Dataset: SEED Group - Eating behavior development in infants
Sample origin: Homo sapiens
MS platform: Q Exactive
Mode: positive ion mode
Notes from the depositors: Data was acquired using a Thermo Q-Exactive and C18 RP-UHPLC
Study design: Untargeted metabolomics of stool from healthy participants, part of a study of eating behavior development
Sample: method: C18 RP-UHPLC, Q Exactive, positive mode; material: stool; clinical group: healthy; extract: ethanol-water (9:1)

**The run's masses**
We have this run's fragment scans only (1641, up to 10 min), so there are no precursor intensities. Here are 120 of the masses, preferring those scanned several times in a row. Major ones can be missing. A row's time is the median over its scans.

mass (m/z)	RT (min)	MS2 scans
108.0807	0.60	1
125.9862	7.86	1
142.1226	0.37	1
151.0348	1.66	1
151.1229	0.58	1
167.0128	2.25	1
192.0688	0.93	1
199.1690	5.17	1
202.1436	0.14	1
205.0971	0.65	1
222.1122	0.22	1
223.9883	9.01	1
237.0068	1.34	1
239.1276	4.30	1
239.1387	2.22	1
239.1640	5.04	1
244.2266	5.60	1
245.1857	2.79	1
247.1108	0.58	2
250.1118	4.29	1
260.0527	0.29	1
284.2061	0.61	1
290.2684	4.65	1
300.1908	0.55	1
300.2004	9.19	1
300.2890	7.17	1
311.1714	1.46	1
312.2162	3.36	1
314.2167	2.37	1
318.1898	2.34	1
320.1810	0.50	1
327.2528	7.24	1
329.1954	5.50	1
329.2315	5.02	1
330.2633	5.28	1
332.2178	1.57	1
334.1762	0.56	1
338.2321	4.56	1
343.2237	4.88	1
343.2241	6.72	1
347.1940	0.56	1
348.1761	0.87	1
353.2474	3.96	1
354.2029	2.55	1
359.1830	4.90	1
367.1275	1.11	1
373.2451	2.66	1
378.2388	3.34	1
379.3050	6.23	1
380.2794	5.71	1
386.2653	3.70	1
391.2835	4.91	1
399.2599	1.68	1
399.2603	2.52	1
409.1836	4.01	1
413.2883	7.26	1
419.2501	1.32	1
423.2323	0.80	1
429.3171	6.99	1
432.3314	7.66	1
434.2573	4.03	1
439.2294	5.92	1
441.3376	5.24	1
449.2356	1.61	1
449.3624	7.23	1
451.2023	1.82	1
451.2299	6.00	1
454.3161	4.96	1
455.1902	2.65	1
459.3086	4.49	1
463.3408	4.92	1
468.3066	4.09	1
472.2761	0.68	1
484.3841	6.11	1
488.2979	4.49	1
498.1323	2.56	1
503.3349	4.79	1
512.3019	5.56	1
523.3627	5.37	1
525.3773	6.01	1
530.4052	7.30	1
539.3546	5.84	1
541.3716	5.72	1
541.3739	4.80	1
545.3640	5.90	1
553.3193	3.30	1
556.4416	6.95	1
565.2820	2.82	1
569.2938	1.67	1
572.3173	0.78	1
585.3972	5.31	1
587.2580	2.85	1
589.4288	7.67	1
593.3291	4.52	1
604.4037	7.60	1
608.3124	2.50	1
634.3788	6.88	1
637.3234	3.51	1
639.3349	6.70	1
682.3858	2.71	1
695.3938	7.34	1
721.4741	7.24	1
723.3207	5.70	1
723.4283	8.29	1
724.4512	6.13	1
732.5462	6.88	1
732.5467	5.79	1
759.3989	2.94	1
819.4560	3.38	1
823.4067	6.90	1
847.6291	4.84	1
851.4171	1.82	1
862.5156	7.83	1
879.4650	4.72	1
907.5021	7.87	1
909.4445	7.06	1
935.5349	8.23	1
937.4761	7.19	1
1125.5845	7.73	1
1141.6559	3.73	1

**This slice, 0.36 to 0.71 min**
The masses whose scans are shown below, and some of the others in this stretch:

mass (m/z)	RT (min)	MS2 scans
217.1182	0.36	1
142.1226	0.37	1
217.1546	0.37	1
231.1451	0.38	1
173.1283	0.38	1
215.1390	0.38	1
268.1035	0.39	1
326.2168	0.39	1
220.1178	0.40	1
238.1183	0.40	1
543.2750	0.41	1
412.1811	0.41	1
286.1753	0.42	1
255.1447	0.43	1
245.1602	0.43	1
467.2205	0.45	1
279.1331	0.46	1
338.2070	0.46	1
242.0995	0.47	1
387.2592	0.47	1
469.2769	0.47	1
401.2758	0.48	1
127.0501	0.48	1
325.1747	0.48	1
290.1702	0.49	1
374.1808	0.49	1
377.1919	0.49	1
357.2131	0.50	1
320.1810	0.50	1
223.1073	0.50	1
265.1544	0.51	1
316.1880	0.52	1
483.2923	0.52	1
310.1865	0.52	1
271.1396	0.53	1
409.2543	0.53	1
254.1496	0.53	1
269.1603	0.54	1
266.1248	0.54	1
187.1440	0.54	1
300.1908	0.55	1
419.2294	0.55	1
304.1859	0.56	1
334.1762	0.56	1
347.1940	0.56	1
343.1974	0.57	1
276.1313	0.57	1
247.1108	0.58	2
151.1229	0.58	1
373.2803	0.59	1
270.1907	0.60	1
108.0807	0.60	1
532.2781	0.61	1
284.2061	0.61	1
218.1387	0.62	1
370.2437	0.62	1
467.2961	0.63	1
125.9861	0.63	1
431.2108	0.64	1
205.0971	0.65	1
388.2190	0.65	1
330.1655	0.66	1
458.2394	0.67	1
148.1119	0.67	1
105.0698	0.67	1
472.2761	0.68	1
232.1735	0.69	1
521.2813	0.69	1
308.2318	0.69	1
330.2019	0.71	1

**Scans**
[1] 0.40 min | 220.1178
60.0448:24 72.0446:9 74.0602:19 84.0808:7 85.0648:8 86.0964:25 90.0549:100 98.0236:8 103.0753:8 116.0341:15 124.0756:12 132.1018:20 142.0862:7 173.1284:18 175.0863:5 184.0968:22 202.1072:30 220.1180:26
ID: Level 3: C9H17NO5 | [M+H]+ | pantothenic acid or isomer | CC(C)(CO)C(O)C(=O)NCCC(=O)O. Class: Organic oxygen compounds > Organooxygen compounds.
Assigned peaks:
  72.0446: C3H6NO+
  85.0648: C5H9O+
  86.0964: C5H12N+
  90.0549: C3H8NO2+
  98.0236: C4H4NO2+
  103.0753: C5H11O2+
  116.0341: C4H6NO3+
  124.0756: C7H10NO+
  142.0862: C7H12NO2+ loss of C2H6O3
  184.0968: C9H14NO3+ loss of 2 H2O
  202.1072: C9H16NO4+ loss of H2O
  220.1180: C9H18NO5+ precursor

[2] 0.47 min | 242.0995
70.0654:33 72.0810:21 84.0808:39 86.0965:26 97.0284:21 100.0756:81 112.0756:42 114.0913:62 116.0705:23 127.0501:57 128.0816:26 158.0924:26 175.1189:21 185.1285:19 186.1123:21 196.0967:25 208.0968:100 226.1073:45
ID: Appears at about the same time as scan 1, and together they fit one molecule, C9H17NO5, as [M+H]+ there and [M+Na]+ here. So this ion is probably C9H17NNaO5+.
Assigned peaks:
  70.0654: C4H8N+
  72.0810: C4H10N+
  84.0808: C5H10N+
  86.0965: C5H12N+
  97.0284: C5H5O2+
  100.0756: C5H10NO+
  112.0756: C6H10NO+
  114.0913: C6H12NO+
  116.0705: C5H10NO2+

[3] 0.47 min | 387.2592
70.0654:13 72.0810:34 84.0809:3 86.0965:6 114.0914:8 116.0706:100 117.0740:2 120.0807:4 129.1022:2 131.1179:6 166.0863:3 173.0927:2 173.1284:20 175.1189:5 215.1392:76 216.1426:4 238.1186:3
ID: Fragments with one fitting formula: 173.1284 C8H17N2O2+, 131.1179 C6H15N2O+, 116.0706 C5H10NO2+, 114.0914 C6H12NO+, 86.0965 C5H12N+, 72.0810 C4H10N+, 70.0654 C4H8N+. Ranked ion formulas (unconfirmed): C18H35N4O5+, score 0.24.

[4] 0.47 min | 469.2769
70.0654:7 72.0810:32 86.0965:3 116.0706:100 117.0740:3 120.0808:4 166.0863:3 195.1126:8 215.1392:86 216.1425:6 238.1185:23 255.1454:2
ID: Fragments with one fitting formula: 116.0706 C5H10NO2+, 72.0810 C4H10N+, 70.0654 C4H8N+.

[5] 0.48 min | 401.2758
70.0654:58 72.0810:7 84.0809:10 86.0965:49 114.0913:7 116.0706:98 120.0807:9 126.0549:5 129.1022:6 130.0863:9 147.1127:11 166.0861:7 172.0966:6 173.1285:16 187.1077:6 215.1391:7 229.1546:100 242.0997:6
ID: Fragments with one fitting formula: 173.1285 C8H17N2O2+, 147.1127 C6H15N2O2+, 130.0863 C6H12NO2+, 129.1022 C6H13N2O+, 126.0549 C6H8NO2+, 120.0807 C8H10N+, 116.0706 C5H10NO2+, 114.0913 C6H12NO+, 86.0965 C5H12N+, 84.0809 C5H10N+, 72.0810 C4H10N+, 70.0654 C4H8N+. Ranked ion formulas (unconfirmed): C19H37N4O5+, score 0.37.

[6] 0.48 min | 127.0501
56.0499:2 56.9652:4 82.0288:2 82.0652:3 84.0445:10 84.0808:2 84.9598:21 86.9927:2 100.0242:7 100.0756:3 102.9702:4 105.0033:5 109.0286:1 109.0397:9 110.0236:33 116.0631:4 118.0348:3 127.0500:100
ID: [M+H]+ of C5H6N2O2, probably Thymine, Cc1cnc(O)nc1O. (p = 0.87). Likely class: Diazines.
Assigned peaks:
  56.0499: C3H6N+ loss of C2HNO2
  82.0288: C4H4NO+ loss of CH3NO
  84.0445: C4H6NO+ loss of HNCO
  109.0397: C5H5N2O+ loss of H2O
  110.0236: C5H4NO2+ loss of NH3
  127.0500: C5H7N2O2+ precursor
Ranked candidates for C5H6N2O2 [M+H]+:
  Thymine, Cc1cnc(O)nc1O, p=0.87
  something else, p=0.13

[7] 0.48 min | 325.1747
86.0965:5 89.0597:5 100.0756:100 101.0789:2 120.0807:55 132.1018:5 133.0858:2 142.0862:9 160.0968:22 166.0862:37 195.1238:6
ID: Best ion formula, uncertain: C16H25N2O5+. A better scan would help confirm this. (p = 0.71).
Assigned peaks:
  86.0965: C5H12N+
  89.0597: C4H9O2+
  100.0756: C5H10NO+
  120.0807: C8H10N+
  132.1018: C6H14NO2+
  142.0862: C7H12NO2+
  160.0968: C7H14NO3+
  166.0862: C9H12NO2+

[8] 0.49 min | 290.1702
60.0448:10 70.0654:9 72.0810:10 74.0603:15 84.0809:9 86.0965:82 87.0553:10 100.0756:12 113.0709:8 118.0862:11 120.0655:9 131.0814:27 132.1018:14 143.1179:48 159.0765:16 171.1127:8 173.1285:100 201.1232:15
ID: Level 3: related to the [M+H]+ ion of Ser-Ile, CCC(C)C(NC(=O)C(N)CO)C(=O)O, with +C3H5NO (+71.0371 Da). That gives C12H23N3O5 ([M+H]+). Treat the relationship as a lead only.
Assigned peaks:
  60.0448: C2H6NO+
  70.0654: C4H8N+
  72.0810: C4H10N+
  74.0603: C3H8NO+
  84.0809: C5H10N+
  86.0965: C5H12N+
  87.0553: C3H7N2O+
  100.0756: C5H10NO+
  118.0862: C5H12NO2+
  120.0655: C4H10NO3+
  131.0814: C5H11N2O2+
  132.1018: C6H14NO2+
  143.1179: C7H15N2O+
  159.0765: C6H11N2O3+
  171.1127: C8H15N2O2+
  173.1285: C8H17N2O2+
  201.1232: C9H17N2O3+ loss of C3H7NO2

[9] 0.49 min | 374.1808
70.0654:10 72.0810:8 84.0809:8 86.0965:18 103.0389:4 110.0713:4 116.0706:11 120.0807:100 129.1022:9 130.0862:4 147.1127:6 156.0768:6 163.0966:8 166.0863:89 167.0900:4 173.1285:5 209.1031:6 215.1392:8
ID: Fragments with one fitting formula: 173.1285 C8H17N2O2+, 156.0768 C6H10N3O2+, 147.1127 C6H15N2O2+, 129.1022 C6H13N2O+, 120.0807 C8H10N+, 116.0706 C5H10NO2+, 86.0965 C5H12N+, 84.0809 C5H10N+, 72.0810 C4H10N+, 70.0654 C4H8N+.

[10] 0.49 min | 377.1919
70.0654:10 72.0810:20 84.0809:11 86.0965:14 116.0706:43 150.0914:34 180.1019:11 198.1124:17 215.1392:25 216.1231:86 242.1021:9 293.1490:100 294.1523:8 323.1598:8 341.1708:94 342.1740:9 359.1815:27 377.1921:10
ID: Likely formula C16H28N2O8 ([M+H]+, ion C16H29N2O8+). (p = 0.90). Likely class: Carboxylic acids and derivatives.
Assigned peaks:
  70.0654: C4H8N+
  72.0810: C4H10N+
  84.0809: C5H10N+
  86.0965: C5H12N+
  116.0706: C5H10NO2+
  150.0914: C9H12NO+
  180.1019: C10H14NO2+
  198.1124: C10H16NO3+
  215.1392: C10H19N2O3+
  216.1231: C10H18NO4+
  242.1021: C11H16NO5+
  293.1490: C15H21N2O4+
  323.1598: C16H23N2O5+ loss of 3 H2O
  341.1708: C16H25N2O6+ loss of 2 H2O
  359.1815: C16H27N2O7+ loss of H2O
  377.1921: C16H29N2O8+ precursor
Ranked candidates for C16H28N2O8 [M+H]+:
  CC(C)C(NCC(=O)C(O)C(O)C(O)CO)C(=O)N1CCCC1C(=O)O (in silico), p=0.09
  CC(C)C(NCC1(O)OC(CO)C(O)C1O)C(=O)N1CCCC1C(=O)O (in silico), p=0.05
  something else, p=0.86

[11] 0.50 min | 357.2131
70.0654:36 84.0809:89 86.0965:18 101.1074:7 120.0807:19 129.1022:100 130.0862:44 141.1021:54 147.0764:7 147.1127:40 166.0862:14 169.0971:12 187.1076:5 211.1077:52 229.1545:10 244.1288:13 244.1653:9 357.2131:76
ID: Level 3: related to the [M+H]+ ion of alanylprolyllysine, CC(N)C(=O)N1CCCC1C(=O)NC(CCCCN)C(=O)O, with +C2H2O (+42.0106 Da). Likely C16H28N4O5, observed as [M+H]+. The scaffold is a hypothesis.
Assigned peaks:
  70.0654: C4H8N+
  84.0809: C5H10N+
  101.1074: C5H13N2+
  129.1022: C6H13N2O+
  130.0862: C6H12NO2+
  141.1021: C7H13N2O+
  147.1127: C6H15N2O2+
  169.0971: C8H13N2O2+
  187.1076: C8H15N2O3+
  211.1077: C10H15N2O3+
  244.1653: C11H22N3O3+
  357.2131: C16H29N4O5+ precursor

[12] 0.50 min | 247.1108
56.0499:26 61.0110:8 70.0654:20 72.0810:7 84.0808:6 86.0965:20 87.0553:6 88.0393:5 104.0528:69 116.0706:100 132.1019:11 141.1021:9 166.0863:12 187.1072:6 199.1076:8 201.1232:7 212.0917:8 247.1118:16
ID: [M+H]+ of C10H18N2O3S; probably Methionylproline, CSCCC(N)C(=O)N1CCCC1C(=O)O or a near isomer. (p = 0.74). Likely class: Carboxylic acids and derivatives.
Assigned peaks:
  56.0499: C3H6N+
  61.0110: C2H5S+
  70.0654: C4H8N+
  72.0810: C4H10N+
  84.0808: C5H10N+
  86.0965: C5H12N+
  87.0553: C3H7N2O+
  88.0393: C3H6NO2+
  104.0528: C4H10NS+
  116.0706: C5H10NO2+
  132.1019: C6H14NO2+
  141.1021: C7H13N2O+
  166.0863: C9H12NO2+
  187.1072: C8H15N2O3+ loss of C2H4S
  199.1076: C9H15N2O3+ loss of CH4S
  201.1232: C9H17N2O3+ loss of CH2S
  247.1118: C10H19N2O3S+ precursor

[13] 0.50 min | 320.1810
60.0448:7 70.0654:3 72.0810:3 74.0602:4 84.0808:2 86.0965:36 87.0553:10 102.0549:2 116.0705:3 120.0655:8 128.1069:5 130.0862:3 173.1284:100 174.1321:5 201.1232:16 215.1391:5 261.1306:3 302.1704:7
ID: Likely formula C13H25N3O6 ([M+H]+, ion C13H26N3O6+). (p = 0.97). Likely class: Polypeptides.
Assigned peaks:
  60.0448: C2H6NO+
  74.0602: C3H8NO+
  86.0965: C5H12N+
  87.0553: C3H7N2O+
  120.0655: C4H10NO3+
  128.1069: C7H14NO+
  173.1284: C8H17N2O2+
  201.1232: C9H17N2O3+
  215.1391: C10H19N2O3+
  302.1704: C13H24N3O5+ loss of H2O

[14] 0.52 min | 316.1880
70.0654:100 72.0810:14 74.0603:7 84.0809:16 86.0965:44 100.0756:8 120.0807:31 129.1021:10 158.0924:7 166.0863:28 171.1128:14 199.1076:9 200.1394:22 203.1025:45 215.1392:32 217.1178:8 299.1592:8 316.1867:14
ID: Likely formula C14H25N3O5 ([M+H]+, ion C14H26N3O5+). (p = 0.94). Likely class: Polypeptides.
Assigned peaks:
  70.0654: C4H8N+
  72.0810: C4H10N+
  74.0603: C3H8NO+
  84.0809: C5H10N+
  86.0965: C5H12N+
  100.0756: C5H10NO+
  120.0807: C8H10N+
  129.1021: C6H13N2O+
  158.0924: C6H12N3O2+
  166.0863: C9H12NO2+
  171.1128: C8H15N2O2+
  199.1076: C9H15N2O3+
  200.1394: C9H18N3O2+
  203.1025: C8H15N2O4+
  215.1392: C10H19N2O3+
  217.1178: C9H17N2O4+ loss of C5H9NO
  299.1592: C14H23N2O5+ loss of NH3
  316.1867: C14H26N3O5+ precursor

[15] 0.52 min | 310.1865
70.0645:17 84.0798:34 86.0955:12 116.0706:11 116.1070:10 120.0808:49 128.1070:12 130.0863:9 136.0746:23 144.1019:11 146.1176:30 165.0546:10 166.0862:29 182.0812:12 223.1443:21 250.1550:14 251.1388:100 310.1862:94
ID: Ion formula C14H24N5O3+; adduct and structure open. This ion alone may not settle the call. (p = 0.92).
Assigned peaks:
  70.0645: C4H8N+
  84.0798: C5H10N+
  86.0955: C5H12N+
  116.0706: C5H10NO2+
  116.1070: C6H14NO+
  120.0808: C8H10N+
  128.1070: C7H14NO+
  130.0863: C6H12NO2+
  136.0746: C6H8N4+•
  144.1019: C7H14NO2+
  146.1176: C7H16NO2+
  165.0546: C9H9O3+
  166.0862: C9H12NO2+
  182.0812: C9H12NO3+
  223.1443: C12H19N2O2+ loss of C2H5N3O
  250.1550: C13H20N3O2+ loss of CH4N2O
  251.1388: C13H19N2O3+ loss of CH5N3
  310.1862: C14H24N5O3+ precursor

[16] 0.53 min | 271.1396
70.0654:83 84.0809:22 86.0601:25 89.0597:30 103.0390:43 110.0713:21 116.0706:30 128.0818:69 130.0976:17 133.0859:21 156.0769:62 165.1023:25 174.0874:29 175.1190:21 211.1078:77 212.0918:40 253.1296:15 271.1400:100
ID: Likely formula C11H18N4O4 ([M+H]+, ion C11H19N4O4+). (p = 0.95). Likely class: Carboxylic acids and derivatives.
Assigned peaks:
  70.0654: C4H8N+
  84.0809: C5H10N+
  86.0601: C4H8NO+
  89.0597: C4H9O2+
  103.0390: C4H7O3+
  110.0713: C5H8N3+
  116.0706: C5H10NO2+
  128.0818: C5H10N3O+
  130.0976: C5H12N3O+
  133.0859: C6H13O3+
  156.0769: C6H10N3O2+
  165.1023: C9H13N2O+
  174.0874: C6H12N3O3+ loss of C5H7NO
  175.1190: C6H15N4O2+ loss of C5H4O2
  211.1078: C10H15N2O3+ loss of CH4N2O
  212.0918: C10H14NO4+ loss of CH5N3
  253.1296: C11H17N4O3+ loss of H2O
  271.1400: C11H19N4O4+ precursor
Ranked candidates for C11H18N4O4 [M+H]+:
  N=C(N)NCCCC(=O)C(=O)N1CCCC1C(=O)O (in silico), p=0.19
  something else, p=0.81

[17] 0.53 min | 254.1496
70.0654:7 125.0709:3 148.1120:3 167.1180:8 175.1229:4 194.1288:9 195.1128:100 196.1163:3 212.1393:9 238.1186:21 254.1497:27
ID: Level 3: related to the [M+H]+ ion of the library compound, CN(CCc1c[nH]cn1)C(CCC(=O)O)C(=O)O, with +CH2 -O (-1.9793 Da). Formula C12H19N3O3, [M+H]+. Treat the relationship as a lead only.
Assigned peaks:
  70.0654: C4H8N+
  125.0709: C6H9N2O+
  194.1288: C10H16N3O+ loss of C2H4O2
  195.1128: C10H15N2O2+ loss of C2H5NO
  212.1393: C10H18N3O2+ loss of C2H2O
  238.1186: C11H16N3O3+ loss of CH4
  254.1497: C12H20N3O3+ precursor

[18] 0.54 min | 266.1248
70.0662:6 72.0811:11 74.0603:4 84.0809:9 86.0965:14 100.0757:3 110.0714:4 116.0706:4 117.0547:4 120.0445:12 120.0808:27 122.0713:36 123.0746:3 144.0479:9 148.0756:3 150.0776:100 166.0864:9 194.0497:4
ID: Likely formula C11H15N5O3 ([M+H]+, ion C11H16N5O3+). (p = 0.93). Likely class: Purine nucleosides.
Assigned peaks:
  72.0811: C4H10N+
  74.0603: C3H8NO+
  84.0809: C5H10N+
  86.0965: C5H12N+
  117.0547: C5H9O3+
  120.0445: C7H6NO+
  120.0808: C8H10N+
  122.0713: C6H8N3+
  150.0776: C6H8N5+
  166.0864: C9H12NO2+

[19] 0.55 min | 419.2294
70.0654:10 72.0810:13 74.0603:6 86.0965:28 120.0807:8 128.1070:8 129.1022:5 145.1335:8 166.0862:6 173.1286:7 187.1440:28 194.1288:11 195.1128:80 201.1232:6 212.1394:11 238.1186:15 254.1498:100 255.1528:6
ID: Fragments with one fitting formula: 173.1286 C8H17N2O2+, 145.1335 C7H17N2O+, 129.1022 C6H13N2O+, 128.1070 C7H14NO+, 120.0807 C8H10N+, 86.0965 C5H12N+, 74.0603 C3H8NO+, 72.0810 C4H10N+, 70.0654 C4H8N+.

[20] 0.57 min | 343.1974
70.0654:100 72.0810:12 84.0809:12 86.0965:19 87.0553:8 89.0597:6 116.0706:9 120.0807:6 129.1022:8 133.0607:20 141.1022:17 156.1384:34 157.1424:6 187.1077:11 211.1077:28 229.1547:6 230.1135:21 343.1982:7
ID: Likely formula C15H26N4O5 ([M+H]+, ion C15H27N4O5+). (p = 0.94).
Assigned peaks:
  70.0654: C4H8N+
  72.0810: C4H10N+
  84.0809: C5H10N+
  86.0965: C5H12N+
  87.0553: C3H7N2O+
  89.0597: C4H9O2+
  116.0706: C5H10NO2+
  120.0807: C8H10N+
  129.1022: C6H13N2O+
  133.0607: C4H9N2O3+
  141.1022: C7H13N2O+
  156.1384: C9H18NO+
  187.1077: C8H15N2O3+
  211.1077: C10H15N2O3+
  229.1547: C11H21N2O3+
  230.1135: C9H16N3O4+
  343.1982: C15H27N4O5+ precursor

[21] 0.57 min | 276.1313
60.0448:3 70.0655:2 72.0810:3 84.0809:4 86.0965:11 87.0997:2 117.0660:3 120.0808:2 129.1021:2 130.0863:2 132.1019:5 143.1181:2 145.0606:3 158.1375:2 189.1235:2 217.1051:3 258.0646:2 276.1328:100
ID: Elutes with scan 17, and together they fit one molecule, C12H19N3O3, as [M+H]+ there and [M+Na]+ here. So this ion is probably C12H19N3NaO3+.
Assigned peaks:
  60.0448: C2H6NO+
  70.0655: C4H8N+
  72.0810: C4H10N+
  84.0809: C5H10N+
  86.0965: C5H12N+
  117.0660: C4H9N2O2+
  120.0808: C8H10N+
  129.1021: C6H13N2O+
  130.0863: C6H12NO2+
  132.1019: C6H14NO2+
  143.1181: C7H15N2O+
  145.0606: C5H9N2O3+
  189.1235: C8H17N2O3+ loss of C4H2NNa
  276.1328: C12H19N3NaO3+ precursor

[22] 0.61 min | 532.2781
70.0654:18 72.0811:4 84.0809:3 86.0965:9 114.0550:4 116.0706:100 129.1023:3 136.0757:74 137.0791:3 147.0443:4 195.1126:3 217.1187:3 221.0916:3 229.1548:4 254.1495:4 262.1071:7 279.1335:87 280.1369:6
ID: Fragments with one fitting formula: 136.0757 C8H10NO+, 116.0706 C5H10NO2+, 86.0965 C5H12N+, 70.0654 C4H8N+.

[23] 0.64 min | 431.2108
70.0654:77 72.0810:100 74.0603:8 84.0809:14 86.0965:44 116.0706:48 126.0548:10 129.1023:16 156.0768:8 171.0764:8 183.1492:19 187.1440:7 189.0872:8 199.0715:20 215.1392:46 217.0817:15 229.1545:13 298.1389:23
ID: Likely formula C18H30N4O8 ([M+H]+, ion C18H31N4O8+). (p = 0.95).
Assigned peaks:
  70.0654: C4H8N+
  72.0810: C4H10N+
  74.0603: C3H8NO+
  84.0809: C5H10N+
  86.0965: C5H12N+
  116.0706: C5H10NO2+
  126.0548: C6H8NO2+
  129.1023: C6H13N2O+
  156.0768: C6H10N3O2+
  171.0764: C7H11N2O3+
  183.1492: C10H19N2O+
  187.1440: C9H19N2O2+
  189.0872: C7H13N2O4+
  199.0715: C8H11N2O4+
  215.1392: C10H19N2O3+
  217.0817: C8H13N2O5+
  229.1545: C11H21N2O3+
  298.1389: C13H20N3O5+

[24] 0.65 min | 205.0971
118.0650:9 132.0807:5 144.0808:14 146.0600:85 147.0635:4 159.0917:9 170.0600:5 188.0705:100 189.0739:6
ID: C11H12N2O2, seen as [M+H]+. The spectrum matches Tryptophan, C(=O)(O)C(N)Cc1c[nH]c2ccccc12 (MSI level 2). The isomer O=C(O)CNCc1c[nH]c2ccccc12 fits about as well. Class: Organoheterocyclic compounds > Indoles and derivatives.
Assigned peaks:
  118.0650: C8H8N+ loss of C3H5NO2
  132.0807: C9H10N+ loss of C2H3NO2
  144.0808: C10H10N+ loss of CH3NO2
  146.0600: C9H8NO+ loss of C2H5NO
  159.0917: C10H11N2+ loss of CH2O2
  170.0600: C11H8NO+ loss of H2O + NH3
  188.0705: C11H10NO2+ loss of NH3

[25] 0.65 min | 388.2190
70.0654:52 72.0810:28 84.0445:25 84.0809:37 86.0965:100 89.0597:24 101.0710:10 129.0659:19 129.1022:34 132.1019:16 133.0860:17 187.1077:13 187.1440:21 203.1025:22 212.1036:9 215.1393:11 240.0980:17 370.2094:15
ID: Best ion formula, uncertain: C16H30N5O6+. (p = 0.56).
Assigned peaks:
  70.0654: C4H8N+
  72.0810: C4H10N+
  84.0445: C4H6NO+
  84.0809: C5H10N+
  86.0965: C5H12N+
  89.0597: C4H9O2+
  101.0710: C4H9N2O+
  129.0659: C5H9N2O2+
  129.1022: C6H13N2O+
  132.1019: C6H14NO2+
  133.0860: C6H13O3+
  187.1077: C8H15N2O3+
  187.1440: C9H19N2O2+
  203.1025: C8H15N2O4+
  212.1036: C9H14N3O3+
  215.1393: C10H19N2O3+
  240.0980: C10H14N3O4+
  370.2094: C16H28N5O5+ loss of H2O

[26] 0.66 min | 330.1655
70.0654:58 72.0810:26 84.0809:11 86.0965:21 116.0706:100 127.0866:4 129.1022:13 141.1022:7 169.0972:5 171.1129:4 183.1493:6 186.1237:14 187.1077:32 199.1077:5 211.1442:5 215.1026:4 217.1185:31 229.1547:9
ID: Likely formula C14H23N3O6 ([M+H]+, ion C14H24N3O6+). (p = 0.99). Likely class: Carboxylic acids and derivatives.
Assigned peaks:
  70.0654: C4H8N+
  72.0810: C4H10N+
  84.0809: C5H10N+
  86.0965: C5H12N+
  116.0706: C5H10NO2+
  129.1022: C6H13N2O+
  141.1022: C7H13N2O+
  169.0972: C8H13N2O2+
  171.1129: C8H15N2O2+
  183.1493: C10H19N2O+
  186.1237: C8H16N3O2+
  187.1077: C8H15N2O3+
  199.1077: C9H15N2O3+
  211.1442: C11H19N2O2+
  215.1026: C9H15N2O4+
  217.1185: C9H17N2O4+
  229.1547: C11H21N2O3+
Ranked candidates for C14H23N3O6 [M+H]+:
  Asp-Val-Pro, CC(C)C(NC(=O)C(N)CC(=O)O)C(=O)N1CCCC1C(=O)O, p=0.10
  something else, p=0.90

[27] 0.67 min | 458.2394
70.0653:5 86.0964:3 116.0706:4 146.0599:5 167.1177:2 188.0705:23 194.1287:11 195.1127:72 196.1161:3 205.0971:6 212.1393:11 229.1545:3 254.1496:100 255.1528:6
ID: Likely formula C23H31N5O5 ([M+H]+, ion C23H32N5O5+). (p = 0.95). Likely class: Carboxylic acids and derivatives.
Assigned peaks:
  70.0653: C4H8N+
  146.0599: C9H8NO+
  188.0705: C11H10NO2+
  194.1287: C10H16N3O+
  195.1127: C10H15N2O2+
  205.0971: C11H13N2O2+
  212.1393: C10H18N3O2+
  254.1496: C12H20N3O3+

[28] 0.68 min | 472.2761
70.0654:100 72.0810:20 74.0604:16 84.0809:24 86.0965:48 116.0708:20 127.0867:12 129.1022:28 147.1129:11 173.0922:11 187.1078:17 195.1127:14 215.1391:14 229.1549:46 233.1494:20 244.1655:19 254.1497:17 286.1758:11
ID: Likely formula C21H37N5O7 ([M+H]+, ion C21H38N5O7+). (p = 0.93).
Assigned peaks:
  70.0654: C4H8N+
  72.0810: C4H10N+
  74.0604: C3H8NO+
  84.0809: C5H10N+
  86.0965: C5H12N+
  116.0708: C5H10NO2+
  127.0867: C6H11N2O+
  129.1022: C6H13N2O+
  147.1129: C6H15N2O2+
  173.0922: C7H13N2O3+
  187.1078: C8H15N2O3+
  195.1127: C10H15N2O2+
  215.1391: C10H19N2O3+
  229.1549: C11H21N2O3+
  233.1494: C10H21N2O4+
  244.1655: C11H22N3O3+
  254.1497: C12H20N3O3+
  286.1758: C13H24N3O4+

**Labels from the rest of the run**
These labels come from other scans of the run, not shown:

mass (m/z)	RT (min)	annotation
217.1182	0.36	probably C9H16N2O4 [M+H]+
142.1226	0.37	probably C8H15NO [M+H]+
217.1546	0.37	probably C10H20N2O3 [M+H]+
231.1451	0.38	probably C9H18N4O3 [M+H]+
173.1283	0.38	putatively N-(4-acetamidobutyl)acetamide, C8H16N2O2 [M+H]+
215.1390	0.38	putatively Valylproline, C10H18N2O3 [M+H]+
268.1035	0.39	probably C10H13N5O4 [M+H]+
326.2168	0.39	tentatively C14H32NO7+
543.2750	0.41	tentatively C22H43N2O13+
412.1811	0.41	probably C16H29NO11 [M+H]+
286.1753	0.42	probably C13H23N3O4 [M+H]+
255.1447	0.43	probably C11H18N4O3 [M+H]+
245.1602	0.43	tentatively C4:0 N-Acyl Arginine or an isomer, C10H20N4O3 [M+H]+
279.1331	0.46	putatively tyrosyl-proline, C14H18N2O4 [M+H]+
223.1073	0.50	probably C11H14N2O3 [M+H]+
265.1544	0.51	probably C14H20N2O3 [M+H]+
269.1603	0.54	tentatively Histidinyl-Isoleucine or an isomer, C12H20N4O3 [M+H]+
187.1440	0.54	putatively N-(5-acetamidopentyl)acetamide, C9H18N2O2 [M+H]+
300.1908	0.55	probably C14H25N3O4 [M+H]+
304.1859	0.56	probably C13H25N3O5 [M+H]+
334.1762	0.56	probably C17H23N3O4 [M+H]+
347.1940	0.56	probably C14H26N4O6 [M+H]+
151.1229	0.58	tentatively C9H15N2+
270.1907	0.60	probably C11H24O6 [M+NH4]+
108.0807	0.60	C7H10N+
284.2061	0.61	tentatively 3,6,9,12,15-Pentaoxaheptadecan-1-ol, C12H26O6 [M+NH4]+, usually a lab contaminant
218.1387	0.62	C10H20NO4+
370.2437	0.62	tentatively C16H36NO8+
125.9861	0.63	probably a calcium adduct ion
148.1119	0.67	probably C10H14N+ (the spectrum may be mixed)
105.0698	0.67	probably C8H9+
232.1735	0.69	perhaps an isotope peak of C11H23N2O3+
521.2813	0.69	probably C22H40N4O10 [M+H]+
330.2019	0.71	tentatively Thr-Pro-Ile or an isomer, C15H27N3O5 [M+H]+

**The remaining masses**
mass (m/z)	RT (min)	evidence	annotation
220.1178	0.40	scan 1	tentatively pantothenic acid or an isomer, C9H17NO5 [M+H]+
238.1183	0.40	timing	probably [M+H-NH3]+ of the molecule that gives 255.1447 (C11H18N4O3)
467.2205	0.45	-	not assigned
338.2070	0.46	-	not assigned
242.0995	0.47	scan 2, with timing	probably [M+Na]+ of the molecule that gives 220.1178 (tentatively pantothenic acid or an isomer)
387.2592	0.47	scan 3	not assigned
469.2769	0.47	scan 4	not assigned
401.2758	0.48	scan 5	not assigned
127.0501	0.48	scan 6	likely Thymine, C5H6N2O2 [M+H]+
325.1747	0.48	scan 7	tentatively C16H25N2O5+
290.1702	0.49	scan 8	probably C12H23N3O5 [M+H]+
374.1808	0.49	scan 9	not assigned
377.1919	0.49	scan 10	probably C16H28N2O8 [M+H]+
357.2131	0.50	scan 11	probably C16H28N4O5 [M+H]+
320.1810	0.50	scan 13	probably C13H25N3O6 [M+H]+
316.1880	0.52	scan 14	probably C14H25N3O5 [M+H]+
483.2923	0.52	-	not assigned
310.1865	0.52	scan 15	probably C14H24N5O3+
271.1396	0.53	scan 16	probably C11H18N4O4 [M+H]+
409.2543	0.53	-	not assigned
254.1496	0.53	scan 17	probably C12H19N3O3 [M+H]+
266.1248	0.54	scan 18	probably C11H15N5O3 [M+H]+
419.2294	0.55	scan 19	not assigned
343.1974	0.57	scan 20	probably C15H26N4O5 [M+H]+
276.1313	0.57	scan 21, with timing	probably [M+Na]+ of the molecule that gives 254.1496 (C12H19N3O3)
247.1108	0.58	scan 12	likely Methionylproline or an isomer, C10H18N2O3S [M+H]+
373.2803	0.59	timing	probably [2M+H]+ of the molecule that gives 187.1440 (putatively N-(5-acetamidopentyl)acetamide)
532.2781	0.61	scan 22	not assigned
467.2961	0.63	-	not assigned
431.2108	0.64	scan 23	probably C18H30N4O8 [M+H]+
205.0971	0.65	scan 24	putatively Tryptophan or an isomer, C11H12N2O2 [M+H]+
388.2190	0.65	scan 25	tentatively C16H30N5O6+
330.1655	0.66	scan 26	probably C14H23N3O6 [M+H]+
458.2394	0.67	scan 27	probably C23H31N5O5 [M+H]+
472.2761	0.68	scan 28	probably C21H37N5O7 [M+H]+
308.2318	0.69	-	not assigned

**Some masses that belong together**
- At 0.40 min, 2 masses probably come from one molecule, tentatively pantothenic acid or an isomer (C9H17NO5): 220.1178 [M+H]+ and 242.0995 [M+Na]+.
- At 0.43 min, 2 masses probably come from one molecule, C11H18N4O3: 255.1447 [M+H]+ and 238.1183 [M+H-NH3]+.
- At 0.53 min, 2 masses probably come from one molecule, C12H19N3O3: 254.1496 [M+H]+ and 276.1313 [M+Na]+.
- At 0.54 min, 2 masses probably come from one molecule, putatively N-(5-acetamidopentyl)acetamide (C9H18N2O2): 187.1440 [M+H]+ and 373.2803 [2M+H]+.